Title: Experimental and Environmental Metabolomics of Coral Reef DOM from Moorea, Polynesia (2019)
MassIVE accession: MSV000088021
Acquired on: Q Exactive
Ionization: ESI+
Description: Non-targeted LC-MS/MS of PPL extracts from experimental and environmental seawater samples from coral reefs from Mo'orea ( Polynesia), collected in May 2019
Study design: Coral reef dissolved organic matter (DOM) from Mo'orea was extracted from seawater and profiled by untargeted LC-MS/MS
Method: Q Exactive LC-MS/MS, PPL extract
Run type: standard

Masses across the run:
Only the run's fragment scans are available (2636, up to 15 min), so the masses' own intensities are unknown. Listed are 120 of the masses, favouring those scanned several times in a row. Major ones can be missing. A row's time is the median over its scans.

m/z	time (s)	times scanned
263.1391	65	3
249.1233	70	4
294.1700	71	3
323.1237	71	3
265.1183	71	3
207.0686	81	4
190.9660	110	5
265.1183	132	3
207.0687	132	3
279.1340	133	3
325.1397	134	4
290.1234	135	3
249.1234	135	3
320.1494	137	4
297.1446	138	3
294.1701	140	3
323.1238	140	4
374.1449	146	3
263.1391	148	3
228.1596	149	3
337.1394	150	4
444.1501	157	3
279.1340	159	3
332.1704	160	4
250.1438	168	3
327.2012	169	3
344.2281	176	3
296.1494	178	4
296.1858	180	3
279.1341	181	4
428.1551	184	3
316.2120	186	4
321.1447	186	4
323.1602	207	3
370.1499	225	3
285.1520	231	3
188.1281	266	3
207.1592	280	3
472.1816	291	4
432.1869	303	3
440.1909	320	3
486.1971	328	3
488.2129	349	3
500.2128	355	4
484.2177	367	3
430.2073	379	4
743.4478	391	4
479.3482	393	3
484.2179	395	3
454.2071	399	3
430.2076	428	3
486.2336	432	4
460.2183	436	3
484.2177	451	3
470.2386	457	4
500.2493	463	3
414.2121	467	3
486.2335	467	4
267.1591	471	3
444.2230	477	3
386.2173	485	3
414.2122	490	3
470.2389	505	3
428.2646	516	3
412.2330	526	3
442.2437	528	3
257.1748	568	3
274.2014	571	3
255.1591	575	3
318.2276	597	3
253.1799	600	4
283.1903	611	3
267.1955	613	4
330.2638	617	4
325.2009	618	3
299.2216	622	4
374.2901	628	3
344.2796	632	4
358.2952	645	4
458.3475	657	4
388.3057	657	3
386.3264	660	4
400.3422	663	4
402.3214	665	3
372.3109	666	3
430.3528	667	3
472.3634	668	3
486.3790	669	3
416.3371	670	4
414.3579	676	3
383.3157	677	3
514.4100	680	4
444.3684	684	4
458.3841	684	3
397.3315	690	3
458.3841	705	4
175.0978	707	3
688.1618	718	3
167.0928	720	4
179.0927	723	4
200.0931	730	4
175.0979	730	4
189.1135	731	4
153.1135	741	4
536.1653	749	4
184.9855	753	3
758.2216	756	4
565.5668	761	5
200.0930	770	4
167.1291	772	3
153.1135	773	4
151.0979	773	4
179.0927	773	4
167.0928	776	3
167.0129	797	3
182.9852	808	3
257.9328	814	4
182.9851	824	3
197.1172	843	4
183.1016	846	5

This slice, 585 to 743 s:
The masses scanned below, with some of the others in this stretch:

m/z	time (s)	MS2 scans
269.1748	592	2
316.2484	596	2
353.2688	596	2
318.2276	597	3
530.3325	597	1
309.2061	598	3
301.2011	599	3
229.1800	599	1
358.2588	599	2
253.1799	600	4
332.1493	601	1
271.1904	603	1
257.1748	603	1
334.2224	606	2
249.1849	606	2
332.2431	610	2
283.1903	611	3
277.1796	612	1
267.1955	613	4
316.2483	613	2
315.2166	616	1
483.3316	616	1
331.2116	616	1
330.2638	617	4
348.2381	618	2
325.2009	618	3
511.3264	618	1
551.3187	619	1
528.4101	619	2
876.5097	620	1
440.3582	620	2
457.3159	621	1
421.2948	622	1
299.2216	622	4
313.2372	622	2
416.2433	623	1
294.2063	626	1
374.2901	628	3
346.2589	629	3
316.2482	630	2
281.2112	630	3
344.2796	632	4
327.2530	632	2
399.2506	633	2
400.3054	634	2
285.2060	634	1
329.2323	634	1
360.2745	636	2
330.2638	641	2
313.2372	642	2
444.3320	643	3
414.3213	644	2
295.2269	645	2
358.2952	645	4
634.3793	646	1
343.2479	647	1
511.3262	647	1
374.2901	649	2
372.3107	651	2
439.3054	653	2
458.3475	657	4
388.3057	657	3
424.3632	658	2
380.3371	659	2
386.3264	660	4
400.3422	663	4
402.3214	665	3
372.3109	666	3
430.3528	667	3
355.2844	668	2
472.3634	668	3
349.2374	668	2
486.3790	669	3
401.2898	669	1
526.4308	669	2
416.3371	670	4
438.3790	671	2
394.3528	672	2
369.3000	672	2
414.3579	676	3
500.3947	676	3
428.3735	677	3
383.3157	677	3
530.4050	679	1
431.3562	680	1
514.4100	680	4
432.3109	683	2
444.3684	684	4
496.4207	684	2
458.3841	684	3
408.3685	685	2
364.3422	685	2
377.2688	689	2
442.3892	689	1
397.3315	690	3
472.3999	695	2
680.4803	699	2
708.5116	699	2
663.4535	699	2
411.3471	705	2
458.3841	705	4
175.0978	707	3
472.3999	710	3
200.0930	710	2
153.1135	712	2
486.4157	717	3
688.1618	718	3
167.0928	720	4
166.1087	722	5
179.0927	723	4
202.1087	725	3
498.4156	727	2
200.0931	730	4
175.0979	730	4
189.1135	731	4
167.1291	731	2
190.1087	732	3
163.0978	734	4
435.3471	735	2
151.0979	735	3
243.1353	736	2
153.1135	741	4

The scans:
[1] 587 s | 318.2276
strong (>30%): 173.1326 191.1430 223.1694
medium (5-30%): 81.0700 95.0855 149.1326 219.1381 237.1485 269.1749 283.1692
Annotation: Likely formula C16H28O5 ([M+NH4]+, ion C16H32NO5+).
Peak assignments: 81.0700 C6H9+; 95.0855 C7H11+; 149.1326 C11H17+; 173.1326 C13H17+; 191.1430 C13H19O+; 219.1381 C14H19O2+; 223.1694 C14H23O2+; 237.1485 C14H21O3+; 269.1749 C15H25O4+

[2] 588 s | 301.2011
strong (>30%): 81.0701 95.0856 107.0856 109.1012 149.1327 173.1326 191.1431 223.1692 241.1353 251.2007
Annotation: Appears at about the same time as scan 1, and the two masses fit one molecule, C16H28O5, as [M+NH4]+ there and [M+H]+ here. The ion is then C16H29O5+.
Peak assignments: 81.0701 C6H9+; 95.0856 C7H11+; 107.0856 C8H11+; 109.1012 C8H13+; 149.1327 C11H17+; 173.1326 C13H17+; 191.1431 C13H19O+; 223.1692 C14H23O2+

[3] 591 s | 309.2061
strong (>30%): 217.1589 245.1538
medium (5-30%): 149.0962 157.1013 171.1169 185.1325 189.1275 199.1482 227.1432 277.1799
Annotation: Ion formula C18H29O4+; adduct and structure open.
Peak assignments: 149.0962 C10H13O+; 157.1013 C12H13+; 189.1275 C13H17O+; 199.1482 C15H19+; 217.1589 C15H21O+; 227.1432 C16H19O+; 245.1538 C16H21O2+; 277.1799 C17H25O3+

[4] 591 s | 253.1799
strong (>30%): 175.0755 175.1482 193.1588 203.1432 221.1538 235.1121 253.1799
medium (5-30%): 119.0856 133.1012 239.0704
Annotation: Ion formula C15H25O3+; adduct and structure open.
Peak assignments: 119.0856 C9H11+; 133.1012 C10H13+; 175.1482 C13H19+; 193.1588 C13H21O+; 203.1432 C14H19O+; 221.1538 C14H21O2+; 253.1799 precursor

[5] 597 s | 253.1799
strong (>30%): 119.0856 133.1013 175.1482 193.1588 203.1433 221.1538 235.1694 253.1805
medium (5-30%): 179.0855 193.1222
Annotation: Level 3: related to the [M+H]+ ion of Methyl jasmonate, CCC=CCC1C(=O)CCC1CC(=O)OC, with +C2H4 (+28.0313 Da). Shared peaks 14, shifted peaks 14. That gives C15H24O3 ([M+H]+). The link is tentative.
Peak assignments: 119.0856 C9H11+; 133.1013 C10H13+; 175.1482 C13H19+; 193.1222 C12H17O2+; 193.1588 C13H21O+; 203.1433 C14H19O+; 221.1538 C14H21O2+; 235.1694 C15H23O2+; 253.1805 precursor

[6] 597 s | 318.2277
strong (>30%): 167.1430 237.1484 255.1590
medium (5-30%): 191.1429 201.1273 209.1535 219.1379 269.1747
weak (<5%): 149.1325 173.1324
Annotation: Likely formula C16H28O5 ([M+NH4]+, ion C16H32NO5+).
Peak assignments: 149.1325 C11H17+; 167.1430 C11H19O+; 173.1324 C13H17+; 191.1429 C13H19O+; 201.1273 C14H17O+; 209.1535 C13H21O2+; 219.1379 C14H19O2+; 237.1484 C14H21O3+; 255.1590 C14H23O4+; 269.1747 C15H25O4+
Structure candidates for C16H28O5 [M+NH4]+, most likely first: dimethyl 3-oxotetradecanedioate, COC(=O)CCCCCCCCCCC(=O)CC(=O)OC 0.33; something else 0.67

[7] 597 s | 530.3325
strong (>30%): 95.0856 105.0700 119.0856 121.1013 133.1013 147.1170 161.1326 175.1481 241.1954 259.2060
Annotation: Ion formula C27H48NO9+; adduct and structure open.
Peak assignments: 95.0856 C7H11+; 105.0700 C8H9+; 119.0856 C9H11+; 121.1013 C9H13+; 133.1013 C10H13+; 147.1170 C11H15+; 161.1326 C12H17+; 175.1481 C13H19+; 241.1954 C18H25+; 259.2060 C18H27O+

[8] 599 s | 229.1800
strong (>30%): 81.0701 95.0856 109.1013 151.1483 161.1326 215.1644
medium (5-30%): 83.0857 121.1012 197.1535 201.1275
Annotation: Likely formula C13H24O3 ([M+H]+, ion C13H25O3+).
Peak assignments: 81.0701 C6H9+; 83.0857 C6H11+; 95.0856 C7H11+; 109.1013 C8H13+; 121.1012 C9H13+; 151.1483 C11H19+; 161.1326 C12H17+; 197.1535 C12H21O2+; 215.1644 C12H23O3+

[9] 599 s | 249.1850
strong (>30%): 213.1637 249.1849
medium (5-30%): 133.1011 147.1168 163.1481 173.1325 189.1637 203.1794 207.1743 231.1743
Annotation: Ion formula C16H25O2+; adduct and structure open.
Peak assignments: 133.1011 C10H13+; 147.1168 C11H15+; 163.1481 C12H19+; 173.1325 C13H17+; 189.1637 C14H21+; 203.1794 C15H23+; 207.1743 C14H23O+; 213.1637 C16H21+; 231.1743 C16H23O+; 249.1849 precursor

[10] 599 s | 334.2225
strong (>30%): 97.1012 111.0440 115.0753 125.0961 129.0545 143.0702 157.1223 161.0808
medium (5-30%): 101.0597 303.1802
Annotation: Ion formula C16H32NO6+; adduct and structure open. Likely class: Fatty Acyls.
Peak assignments: 97.1012 C7H13+; 101.0597 C5H9O2+; 111.0440 C6H7O2+; 115.0753 C6H11O2+; 125.0961 C8H13O+; 129.0545 C6H9O3+; 143.0702 C7H11O3+; 157.1223 C9H17O2+; 161.0808 C7H13O4+; 303.1802 C15H27O6+

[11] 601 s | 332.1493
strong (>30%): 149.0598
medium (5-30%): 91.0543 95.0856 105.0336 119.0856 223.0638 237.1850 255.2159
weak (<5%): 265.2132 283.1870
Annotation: Ion formula C18H22NO5+; adduct and structure open.
Peak assignments: 91.0543 C7H7+; 95.0856 C7H11+; 105.0336 C7H5O+; 119.0856 C9H11+; 149.0598 C9H9O2+

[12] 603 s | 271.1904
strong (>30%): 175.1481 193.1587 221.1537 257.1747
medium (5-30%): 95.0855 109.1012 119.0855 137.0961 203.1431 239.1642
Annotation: Tentatively the lipid FA 14:2;O2 methyl ester (C15H26O4, [M+H]+).
Peak assignments: 95.0855 C7H11+; 109.1012 C8H13+; 119.0855 C9H11+; 137.0961 C9H13O+; 175.1481 C13H19+; 193.1587 C13H21O+; 203.1431 C14H19O+; 221.1537 C14H21O2+; 239.1642 C14H23O3+; 257.1747 C14H25O4+

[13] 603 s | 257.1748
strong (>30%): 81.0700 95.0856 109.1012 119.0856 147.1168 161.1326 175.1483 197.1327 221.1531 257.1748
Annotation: Ion formula C14H25O4+; adduct and structure open.
Peak assignments: 81.0700 C6H9+; 95.0856 C7H11+; 109.1012 C8H13+; 119.0856 C9H11+; 147.1168 C11H15+; 161.1326 C12H17+; 175.1483 C13H19+; 221.1531 C14H21O2+; 257.1748 precursor

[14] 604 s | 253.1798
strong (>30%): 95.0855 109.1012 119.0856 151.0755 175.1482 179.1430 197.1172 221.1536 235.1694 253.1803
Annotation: Comes out with scan 12, and the two masses fit one molecule, C15H26O4, as [M+H]+ there and [M+H-H2O]+ here. That would make the ion C15H25O3+.
Peak assignments: 95.0855 C7H11+; 109.1012 C8H13+; 119.0856 C9H11+; 151.0755 C9H11O2+; 175.1482 C13H19+; 179.1430 C12H19O+; 197.1172 C11H17O3+; 221.1536 C14H21O2+; 235.1694 C15H23O2+; 253.1803 precursor

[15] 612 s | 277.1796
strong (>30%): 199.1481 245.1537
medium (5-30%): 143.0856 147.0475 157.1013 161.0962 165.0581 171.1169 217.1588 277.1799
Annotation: Ion formula C17H25O3+; adduct and structure open.
Peak assignments: 143.0856 C11H11+; 157.1013 C12H13+; 161.0962 C11H13O+; 171.1169 C13H15+; 199.1481 C15H19+; 217.1588 C15H21O+; 245.1537 C16H21O2+; 277.1799 precursor

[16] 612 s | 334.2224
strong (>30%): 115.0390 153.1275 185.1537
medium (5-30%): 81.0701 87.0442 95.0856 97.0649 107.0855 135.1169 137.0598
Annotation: Ion formula C16H32NO6+; adduct and structure open. Likely class: Fatty Acyls.
Peak assignments: 81.0701 C6H9+; 87.0442 C4H7O2+; 95.0856 C7H11+; 97.0649 C6H9O+; 107.0855 C8H11+; 115.0390 C5H7O3+; 135.1169 C10H15+; 137.0598 C8H9O2+; 153.1275 C10H17O+; 185.1537 C11H21O2+

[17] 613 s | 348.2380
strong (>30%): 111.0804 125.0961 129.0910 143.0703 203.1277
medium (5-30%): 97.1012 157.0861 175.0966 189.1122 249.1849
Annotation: Ion formula C17H34NO6+; adduct and structure open.
Peak assignments: 97.1012 C7H13+; 111.0804 C7H11O+; 125.0961 C8H13O+; 129.0910 C7H13O2+; 143.0703 C7H11O3+; 157.0861 C8H13O3+; 175.0966 C8H15O4+; 189.1122 C9H17O4+; 203.1277 C10H19O4+; 249.1849 C16H25O2+

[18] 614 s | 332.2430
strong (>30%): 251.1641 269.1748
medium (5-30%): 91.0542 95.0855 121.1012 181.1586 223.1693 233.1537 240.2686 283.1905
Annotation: Ion formula C17H34NO5+; adduct and structure open.
Peak assignments: 91.0542 C7H7+; 95.0855 C7H11+; 121.1012 C9H13+; 181.1586 C12H21O+; 223.1693 C14H23O2+; 233.1537 C15H21O2+; 251.1641 C15H23O3+; 269.1748 C15H25O4+; 283.1905 C16H27O4+

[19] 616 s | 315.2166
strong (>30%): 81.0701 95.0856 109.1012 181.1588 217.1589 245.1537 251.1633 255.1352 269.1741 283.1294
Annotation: Ion formula C17H31O5+; adduct and structure open.
Peak assignments: 81.0701 C6H9+; 95.0856 C7H11+; 109.1012 C8H13+; 181.1588 C12H21O+; 217.1589 C15H21O+; 245.1537 C16H21O2+; 251.1633 C15H23O3+; 269.1741 C15H25O4+

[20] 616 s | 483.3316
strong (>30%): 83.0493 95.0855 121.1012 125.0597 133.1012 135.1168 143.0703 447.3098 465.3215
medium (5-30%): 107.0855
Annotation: Ion formula C27H47O7+; adduct and structure open.
Peak assignments: 83.0493 C5H7O+; 95.0855 C7H11+; 107.0855 C8H11+; 121.1012 C9H13+; 125.0597 C7H9O2+; 133.1012 C10H13+; 135.1168 C10H15+; 143.0703 C7H11O3+; 447.3098 C27H43O5+; 465.3215 C27H45O6+

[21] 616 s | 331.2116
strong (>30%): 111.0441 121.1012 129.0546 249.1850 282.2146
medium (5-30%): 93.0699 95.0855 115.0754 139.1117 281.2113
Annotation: Likely formula C17H30O6 ([M+H]+, ion C17H31O6+).
Peak assignments: 93.0699 C7H9+; 95.0855 C7H11+; 111.0441 C6H7O2+; 115.0754 C6H11O2+; 121.1012 C9H13+; 129.0546 C6H9O3+; 139.1117 C9H15O+; 249.1850 C16H25O2+

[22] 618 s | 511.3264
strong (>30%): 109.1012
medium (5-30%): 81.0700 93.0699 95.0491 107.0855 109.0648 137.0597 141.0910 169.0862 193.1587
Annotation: Likely formula C28H46O8 ([M+H]+, ion C28H47O8+).
Peak assignments: 81.0700 C6H9+; 93.0699 C7H9+; 95.0491 C6H7O+; 107.0855 C8H11+; 109.0648 C7H9O+; 109.1012 C8H13+; 137.0597 C8H9O2+; 141.0910 C8H13O2+; 169.0862 C9H13O3+; 193.1587 C13H21O+

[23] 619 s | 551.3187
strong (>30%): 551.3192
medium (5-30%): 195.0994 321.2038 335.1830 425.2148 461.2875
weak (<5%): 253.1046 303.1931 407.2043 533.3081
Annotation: Likely formula C28H48O9 ([M+Na]+, ion C28H48NaO9+).
Peak assignments: 195.0994 C9H16NaO3+; 253.1046 C11H18NaO5+; 303.1931 C17H28NaO3+; 321.2038 C17H30NaO4+; 335.1830 C17H28NaO5+; 407.2043 C20H32NaO7+; 425.2148 C20H34NaO8+; 461.2875 C25H42NaO6+; 533.3081 C28H46NaO8+; 551.3192 precursor

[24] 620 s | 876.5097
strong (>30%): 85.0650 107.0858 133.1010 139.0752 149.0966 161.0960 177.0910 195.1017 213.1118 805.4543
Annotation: [M+NH4]+ of C47H70O14; a weak lead is CC1=CC(C)CC2(C)CCC(O2)C23CCC(C)(CC(O2)C2OC(C)(CC2=O)C2OC4(CCCC(O4)C(C)C(=O)OC4CC(C5(O)OCCC(C)C5O)OC4C=C1)CCC2O)O3 or something close to it.
Peak assignments: 85.0650 C5H9O+; 107.0858 C8H11+; 133.1010 C10H13+; 139.0752 C8H11O2+; 149.0966 C10H13O+; 161.0960 C11H13O+; 177.0910 C11H13O2+; 195.1017 C11H15O3+; 213.1118 C11H17O4+; 805.4543 C47H65O11+

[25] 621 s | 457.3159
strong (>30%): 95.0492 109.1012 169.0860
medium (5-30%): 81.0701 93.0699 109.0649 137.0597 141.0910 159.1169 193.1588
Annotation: Tentative composition C25H45O7+.
Peak assignments: 81.0701 C6H9+; 93.0699 C7H9+; 95.0492 C6H7O+; 109.0649 C7H9O+; 109.1012 C8H13+; 137.0597 C8H9O2+; 141.0910 C8H13O2+; 159.1169 C12H15+; 169.0860 C9H13O3+; 193.1588 C13H21O+

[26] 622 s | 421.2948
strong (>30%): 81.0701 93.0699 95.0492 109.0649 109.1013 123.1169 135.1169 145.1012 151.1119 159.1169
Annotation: Ion formula C25H41O5+; adduct and structure open.
Peak assignments: 81.0701 C6H9+; 93.0699 C7H9+; 95.0492 C6H7O+; 109.0649 C7H9O+; 109.1013 C8H13+; 123.1169 C9H15+; 135.1169 C10H15+; 145.1012 C11H13+; 151.1119 C10H15O+; 159.1169 C12H15+

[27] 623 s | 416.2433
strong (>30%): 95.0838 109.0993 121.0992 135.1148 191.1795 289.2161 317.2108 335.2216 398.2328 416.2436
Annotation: Ion formula C24H34NO5+; adduct and structure open. This scan alone may not settle the call.

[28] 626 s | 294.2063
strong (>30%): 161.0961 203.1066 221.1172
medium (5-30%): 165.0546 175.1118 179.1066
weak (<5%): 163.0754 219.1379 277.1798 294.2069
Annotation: Ion formula C17H28NO3+; adduct and structure open. Likely class: Benzene and substituted derivatives.
Peak assignments: 161.0961 C11H13O+; 165.0546 C9H9O3+; 175.1118 C12H15O+; 179.1066 C11H15O2+; 221.1172 C13H17O3+; 294.2069 precursor

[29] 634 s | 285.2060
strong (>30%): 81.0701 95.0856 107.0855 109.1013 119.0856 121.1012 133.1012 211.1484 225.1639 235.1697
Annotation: Ion formula C16H29O4+; adduct and structure open.
Peak assignments: 81.0701 C6H9+; 95.0856 C7H11+; 107.0855 C8H11+; 109.1013 C8H13+; 119.0856 C9H11+; 121.1012 C9H13+; 133.1012 C10H13+; 235.1697 C15H23O2+

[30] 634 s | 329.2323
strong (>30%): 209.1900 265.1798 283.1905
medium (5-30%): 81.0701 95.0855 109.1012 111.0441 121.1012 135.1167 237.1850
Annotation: Likely formula C18H32O5 ([M+H]+, ion C18H33O5+).
Peak assignments: 81.0701 C6H9+; 95.0855 C7H11+; 109.1012 C8H13+; 111.0441 C6H7O2+; 121.1012 C9H13+; 135.1167 C10H15+; 209.1900 C14H25O+; 237.1850 C15H25O2+; 265.1798 C16H25O3+; 283.1905 C16H27O4+

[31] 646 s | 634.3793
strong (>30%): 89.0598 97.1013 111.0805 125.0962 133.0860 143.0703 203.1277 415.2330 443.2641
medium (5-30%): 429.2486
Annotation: Likely formula C31H52O12 ([M+NH4]+, ion C31H56NO12+).
Peak assignments: 89.0598 C4H9O2+; 97.1013 C7H13+; 111.0805 C7H11O+; 125.0962 C8H13O+; 133.0860 C6H13O3+; 143.0703 C7H11O3+; 203.1277 C10H19O4+; 415.2330 C21H35O8+; 429.2486 C22H37O8+; 443.2641 C23H39O8+

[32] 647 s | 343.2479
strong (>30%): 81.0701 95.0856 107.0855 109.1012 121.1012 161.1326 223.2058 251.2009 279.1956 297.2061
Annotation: Likely formula C19H34O5 ([M+H]+, ion C19H35O5+).
Peak assignments: 81.0701 C6H9+; 95.0856 C7H11+; 107.0855 C8H11+; 109.1012 C8H13+; 121.1012 C9H13+; 161.1326 C12H17+; 223.2058 C15H27O+; 251.2009 C16H27O2+; 279.1956 C17H27O3+; 297.2061 C17H29O4+

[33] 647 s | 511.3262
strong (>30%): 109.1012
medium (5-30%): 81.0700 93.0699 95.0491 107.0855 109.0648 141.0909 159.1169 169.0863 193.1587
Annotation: Likely formula C28H46O8 ([M+H]+, ion C28H47O8+).
Peak assignments: 81.0700 C6H9+; 93.0699 C7H9+; 95.0491 C6H7O+; 107.0855 C8H11+; 109.0648 C7H9O+; 109.1012 C8H13+; 141.0909 C8H13O2+; 159.1169 C12H15+; 169.0863 C9H13O3+; 193.1587 C13H21O+

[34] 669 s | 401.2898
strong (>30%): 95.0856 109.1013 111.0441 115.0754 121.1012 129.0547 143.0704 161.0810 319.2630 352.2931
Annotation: Likely formula C22H40O6 ([M+H]+, ion C22H41O6+).
Peak assignments: 95.0856 C7H11+; 109.1013 C8H13+; 111.0441 C6H7O2+; 115.0754 C6H11O2+; 121.1012 C9H13+; 129.0547 C6H9O3+; 143.0704 C7H11O3+; 161.0810 C7H13O4+; 319.2630 C21H35O2+

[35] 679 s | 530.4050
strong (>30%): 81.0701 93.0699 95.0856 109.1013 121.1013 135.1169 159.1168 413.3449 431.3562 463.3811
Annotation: Tentative composition C29H56NO7+. Another ion of the same compound would help confirm this.
Peak assignments: 81.0701 C6H9+; 93.0699 C7H9+; 95.0856 C7H11+; 109.1013 C8H13+; 121.1013 C9H13+; 135.1169 C10H15+; 159.1168 C12H15+

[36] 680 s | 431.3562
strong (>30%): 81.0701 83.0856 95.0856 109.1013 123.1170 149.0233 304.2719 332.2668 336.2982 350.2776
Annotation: Tentative composition C24H48NO5+. What was isolated is the M+1 isotope of that ion.

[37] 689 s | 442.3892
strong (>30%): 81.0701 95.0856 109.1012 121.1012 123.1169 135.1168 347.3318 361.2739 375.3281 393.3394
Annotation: Ion formula C26H52NO4+; adduct and structure open.
Peak assignments: 81.0701 C6H9+; 95.0856 C7H11+; 109.1012 C8H13+; 121.1012 C9H13+; 123.1169 C9H15+; 135.1168 C10H15+; 347.3318 C24H43O+

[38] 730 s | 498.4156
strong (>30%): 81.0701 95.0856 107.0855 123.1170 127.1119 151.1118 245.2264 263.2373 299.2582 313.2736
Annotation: Likely formula C29H52O5 ([M+NH4]+, ion C29H56NO5+).
Peak assignments: 81.0701 C6H9+; 95.0856 C7H11+; 107.0855 C8H11+; 123.1170 C9H15+; 127.1119 C8H15O+; 151.1118 C10H15O+; 245.2264 C18H29+; 263.2373 C18H31O+; 299.2582 C18H35O3+; 313.2736 C19H37O3+

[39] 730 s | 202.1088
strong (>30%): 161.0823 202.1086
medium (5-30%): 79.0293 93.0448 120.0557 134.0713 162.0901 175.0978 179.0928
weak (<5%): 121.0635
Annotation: Ion formula C10H12N5+; adduct and structure open.
Peak assignments: 79.0293 C4H3N2+; 93.0448 C5H5N2+; 120.0557 C6H6N3+; 134.0713 C7H8N3+; 161.0823 C8H9N4+; 175.0978 C9H11N4+; 202.1086 precursor

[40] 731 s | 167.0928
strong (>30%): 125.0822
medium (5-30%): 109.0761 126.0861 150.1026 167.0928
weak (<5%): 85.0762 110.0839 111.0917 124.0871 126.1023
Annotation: Likely formula C7H10N4O ([M+H]+, ion C7H11N4O+). Likely class: Organonitrogen compounds.
Peak assignments: 109.0761 C6H9N2+; 124.0871 C6H10N3+; 125.0822 C5H9N4+; 167.0928 precursor
Structure candidates for C7H10N4O [M+H]+, most likely first: CC(=O)Nc1nc(C)nc(C)n1 (in silico) 0.06; CC(=O)Nc1nnc(C)c(C)n1 (in silico) 0.05; N-[6-(methylamino)pyrimidin-4-yl]acetamide, CNc1cc(NC(C)=O)ncn1 0.04; something else 0.85

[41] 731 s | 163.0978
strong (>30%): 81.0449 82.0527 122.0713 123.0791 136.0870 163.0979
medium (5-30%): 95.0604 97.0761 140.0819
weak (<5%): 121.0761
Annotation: Ion formula C8H11N4+; adduct and structure open.
Peak assignments: 81.0449 C4H5N2+; 95.0604 C5H7N2+; 97.0761 C5H9N2+; 121.0761 C7H9N2+; 122.0713 C6H8N3+; 123.0791 C6H9N3+•; 136.0870 C7H10N3+; 163.0979 precursor

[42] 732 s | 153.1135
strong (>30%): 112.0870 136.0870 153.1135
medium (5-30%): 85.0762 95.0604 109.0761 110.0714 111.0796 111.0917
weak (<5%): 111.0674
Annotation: Ion formula C7H13N4+; adduct and structure open.
Peak assignments: 85.0762 C4H9N2+; 95.0604 C5H7N2+; 109.0761 C6H9N2+; 110.0714 C5H8N3+; 111.0917 C6H11N2+; 112.0870 C5H10N3+; 136.0870 C7H10N3+; 153.1135 precursor

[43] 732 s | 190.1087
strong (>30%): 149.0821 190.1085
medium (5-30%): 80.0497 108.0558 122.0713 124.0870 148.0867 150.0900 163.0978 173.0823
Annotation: Ion formula C9H12N5+; adduct and structure open.
Peak assignments: 80.0497 C5H6N+; 108.0558 C5H6N3+; 122.0713 C6H8N3+; 124.0870 C6H10N3+; 148.0867 C8H10N3+; 149.0821 C7H9N4+; 163.0978 C8H11N4+; 173.0823 C9H9N4+; 190.1085 precursor

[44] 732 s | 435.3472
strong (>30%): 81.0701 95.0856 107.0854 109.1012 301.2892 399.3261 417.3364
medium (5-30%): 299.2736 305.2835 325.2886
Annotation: Ion formula C27H47O4+; adduct and structure open.
Peak assignments: 81.0701 C6H9+; 95.0856 C7H11+; 107.0854 C8H11+; 109.1012 C8H13+; 299.2736 C22H35+; 301.2892 C22H37+; 305.2835 C21H37O+; 325.2886 C24H37+; 399.3261 C27H43O2+; 417.3364 C27H45O3+

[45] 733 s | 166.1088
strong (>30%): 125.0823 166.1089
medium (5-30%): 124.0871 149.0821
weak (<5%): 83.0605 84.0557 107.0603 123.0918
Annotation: Ion formula C7H12N5+; adduct and structure open.
Peak assignments: 124.0871 C6H10N3+; 125.0823 C5H9N4+; 149.0821 C7H9N4+; 166.1089 precursor

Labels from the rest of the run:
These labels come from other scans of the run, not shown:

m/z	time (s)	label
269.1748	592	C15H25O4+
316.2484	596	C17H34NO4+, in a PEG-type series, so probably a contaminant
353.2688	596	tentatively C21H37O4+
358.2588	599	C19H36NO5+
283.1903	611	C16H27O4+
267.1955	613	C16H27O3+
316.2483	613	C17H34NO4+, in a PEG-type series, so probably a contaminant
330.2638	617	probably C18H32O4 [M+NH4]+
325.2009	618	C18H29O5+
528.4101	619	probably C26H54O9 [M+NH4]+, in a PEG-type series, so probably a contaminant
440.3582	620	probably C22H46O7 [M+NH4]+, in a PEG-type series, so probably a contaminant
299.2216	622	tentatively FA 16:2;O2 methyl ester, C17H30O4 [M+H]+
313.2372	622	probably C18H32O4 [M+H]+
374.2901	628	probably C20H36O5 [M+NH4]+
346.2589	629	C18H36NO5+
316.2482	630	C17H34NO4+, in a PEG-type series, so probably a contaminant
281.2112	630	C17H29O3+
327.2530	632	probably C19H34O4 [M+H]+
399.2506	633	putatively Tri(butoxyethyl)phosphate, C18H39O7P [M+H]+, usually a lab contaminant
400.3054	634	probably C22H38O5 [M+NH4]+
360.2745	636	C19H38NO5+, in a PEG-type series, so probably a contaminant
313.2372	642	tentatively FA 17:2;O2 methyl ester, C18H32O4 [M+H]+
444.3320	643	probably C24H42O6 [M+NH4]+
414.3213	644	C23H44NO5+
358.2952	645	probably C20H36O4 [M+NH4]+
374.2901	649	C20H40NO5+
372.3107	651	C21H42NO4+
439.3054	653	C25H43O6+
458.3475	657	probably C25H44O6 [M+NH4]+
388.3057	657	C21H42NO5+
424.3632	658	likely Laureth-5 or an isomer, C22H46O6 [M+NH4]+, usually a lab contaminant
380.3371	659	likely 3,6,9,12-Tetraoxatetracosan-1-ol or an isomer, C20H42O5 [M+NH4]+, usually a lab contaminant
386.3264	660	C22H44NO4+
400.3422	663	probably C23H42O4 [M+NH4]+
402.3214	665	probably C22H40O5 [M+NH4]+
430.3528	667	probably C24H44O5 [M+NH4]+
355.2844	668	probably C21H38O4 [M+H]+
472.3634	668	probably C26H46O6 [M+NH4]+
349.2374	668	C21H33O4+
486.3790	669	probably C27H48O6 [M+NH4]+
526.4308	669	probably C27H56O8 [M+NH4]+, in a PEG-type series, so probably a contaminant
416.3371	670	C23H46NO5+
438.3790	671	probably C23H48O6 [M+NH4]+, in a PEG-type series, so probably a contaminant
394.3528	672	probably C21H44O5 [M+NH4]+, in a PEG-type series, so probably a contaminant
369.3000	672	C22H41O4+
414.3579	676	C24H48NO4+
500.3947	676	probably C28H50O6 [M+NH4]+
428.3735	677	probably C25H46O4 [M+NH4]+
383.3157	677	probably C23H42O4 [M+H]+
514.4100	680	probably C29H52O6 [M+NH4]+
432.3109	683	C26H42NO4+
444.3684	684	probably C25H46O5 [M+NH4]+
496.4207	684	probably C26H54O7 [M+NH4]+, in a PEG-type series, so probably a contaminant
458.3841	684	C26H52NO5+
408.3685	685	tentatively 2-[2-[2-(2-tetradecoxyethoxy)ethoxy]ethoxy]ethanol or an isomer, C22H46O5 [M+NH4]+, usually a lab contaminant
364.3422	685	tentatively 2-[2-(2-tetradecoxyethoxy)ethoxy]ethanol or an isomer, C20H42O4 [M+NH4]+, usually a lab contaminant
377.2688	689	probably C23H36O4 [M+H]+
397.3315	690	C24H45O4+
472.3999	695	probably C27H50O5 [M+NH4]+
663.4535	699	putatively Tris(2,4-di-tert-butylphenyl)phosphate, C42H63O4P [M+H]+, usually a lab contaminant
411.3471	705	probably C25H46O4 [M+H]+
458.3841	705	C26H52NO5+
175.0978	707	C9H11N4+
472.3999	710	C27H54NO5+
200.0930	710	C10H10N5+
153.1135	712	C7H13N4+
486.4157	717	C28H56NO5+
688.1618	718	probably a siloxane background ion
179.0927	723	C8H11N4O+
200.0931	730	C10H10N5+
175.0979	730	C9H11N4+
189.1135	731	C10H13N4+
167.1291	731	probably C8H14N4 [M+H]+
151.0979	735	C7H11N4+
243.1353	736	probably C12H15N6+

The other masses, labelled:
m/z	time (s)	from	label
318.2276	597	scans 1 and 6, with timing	probably [M+NH4]+ of the molecule that gives 301.2011 (C16H28O5)
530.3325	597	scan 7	C27H48NO9+
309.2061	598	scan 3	C18H29O4+
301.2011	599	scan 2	probably C16H28O5 [M+H]+
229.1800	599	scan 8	probably C13H24O3 [M+H]+
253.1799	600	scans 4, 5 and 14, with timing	probably [M+H-H2O]+ of the molecule that gives 271.1904 (tentatively FA 14:2;O2 methyl ester)
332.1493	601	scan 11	C18H22NO5+
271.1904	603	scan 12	tentatively FA 14:2;O2 methyl ester, C15H26O4 [M+H]+
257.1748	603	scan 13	C14H25O4+
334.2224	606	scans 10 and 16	C16H32NO6+
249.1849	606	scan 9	C16H25O2+
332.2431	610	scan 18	C17H34NO5+
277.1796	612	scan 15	C17H25O3+
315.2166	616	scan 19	C17H31O5+
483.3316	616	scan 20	C27H47O7+
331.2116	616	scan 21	probably C17H30O6 [M+H]+
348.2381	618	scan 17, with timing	probably [M+NH4]+ of the molecule that gives 331.2116 (C17H30O6)
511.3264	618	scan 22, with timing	probably [M+H-H2O]+ of the molecule that gives 551.3187 (C28H48O9)
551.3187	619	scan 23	probably C28H48O9 [M+Na]+
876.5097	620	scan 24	tentatively CC1=CC(C)CC2(C)CCC(O2)C23CCC(C)(CC(O2)C2OC(C)(CC2=O)C2OC4(CCCC(O4)C(C)C(=O)OC4CC(C5(O)OCCC(C)C5O)OC4C=C1)CCC2O)O3 or an isomer, C47H70O14 [M+NH4]+
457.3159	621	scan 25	tentatively C25H45O7+
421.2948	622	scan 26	C25H41O5+
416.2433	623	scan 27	probably C24H34NO5+
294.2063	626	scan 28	C17H28NO3+
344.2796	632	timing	probably [M+NH4]+ of the molecule that gives 327.2530 (C19H34O4)
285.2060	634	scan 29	C16H29O4+
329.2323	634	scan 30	probably C18H32O5 [M+H]+
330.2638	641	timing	probably [M+NH4]+ of the molecule that gives 313.2372 (tentatively FA 17:2;O2 methyl ester)
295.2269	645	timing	probably [M+H-H2O]+ of the molecule that gives 313.2372 (tentatively FA 17:2;O2 methyl ester)
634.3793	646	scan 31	probably C31H52O12 [M+NH4]+
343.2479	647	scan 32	probably C19H34O5 [M+H]+
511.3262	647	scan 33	probably C28H46O8 [M+H]+
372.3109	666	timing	probably [M+NH4]+ of the molecule that gives 355.2844 (C21H38O4)
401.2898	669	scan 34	probably C22H40O6 [M+H]+
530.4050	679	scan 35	tentatively C29H56NO7+
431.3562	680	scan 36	perhaps an isotope peak of C24H48NO5+
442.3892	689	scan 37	C26H52NO4+
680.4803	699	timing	probably [M+NH4]+ of the molecule that gives 663.4535 (putatively Tris(2,4-di-tert-butylphenyl)phosphate), usually a lab contaminant
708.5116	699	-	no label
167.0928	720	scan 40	probably C7H10N4O [M+H]+
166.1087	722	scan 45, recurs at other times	C7H12N5+ (perhaps background, or a peak's tail)
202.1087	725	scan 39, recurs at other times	C10H12N5+ (perhaps background, or a peak's tail)
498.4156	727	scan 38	probably C29H52O5 [M+NH4]+
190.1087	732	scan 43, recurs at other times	C9H12N5+ (perhaps background, or a peak's tail)
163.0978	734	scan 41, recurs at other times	C8H11N4+ (perhaps background, or a peak's tail)
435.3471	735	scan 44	C27H47O4+
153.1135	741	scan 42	C7H13N4+

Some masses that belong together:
- At 599 s, 2 masses probably come from one molecule, C16H28O5: 301.2011 [M+H]+ and 318.2276 [M+NH4]+.
- At 603 s, 2 masses probably come from one molecule, tentatively FA 14:2;O2 methyl ester (C15H26O4): 271.1904 [M+H]+ and 253.1799 [M+H-H2O]+.
- At 616 s, 2 masses probably come from one molecule, C17H30O6: 331.2116 [M+H]+ and 348.2381 [M+NH4]+.
- At 619 s, 2 masses probably come from one molecule, C28H48O9: 551.3187 [M+Na]+ and 511.3264 [M+H-H2O]+.
- At 632 s, 2 masses probably come from one molecule, C19H34O4: 327.2530 [M+H]+ and 344.2796 [M+NH4]+.
- At 642 s, 3 masses probably come from one molecule, tentatively FA 17:2;O2 methyl ester (C18H32O4): 313.2372 [M+H]+, 330.2638 [M+NH4]+ and 295.2269 [M+H-H2O]+.
- At 668 s, 2 masses probably come from one molecule, C21H38O4: 355.2844 [M+H]+ and 372.3109 [M+NH4]+.
- At 699 s, 2 masses probably come from one molecule, putatively Tris(2,4-di-tert-butylphenyl)phosphate (C42H63O4P), usually a lab contaminant: 663.4535 [M+H]+ and 680.4803 [M+NH4]+.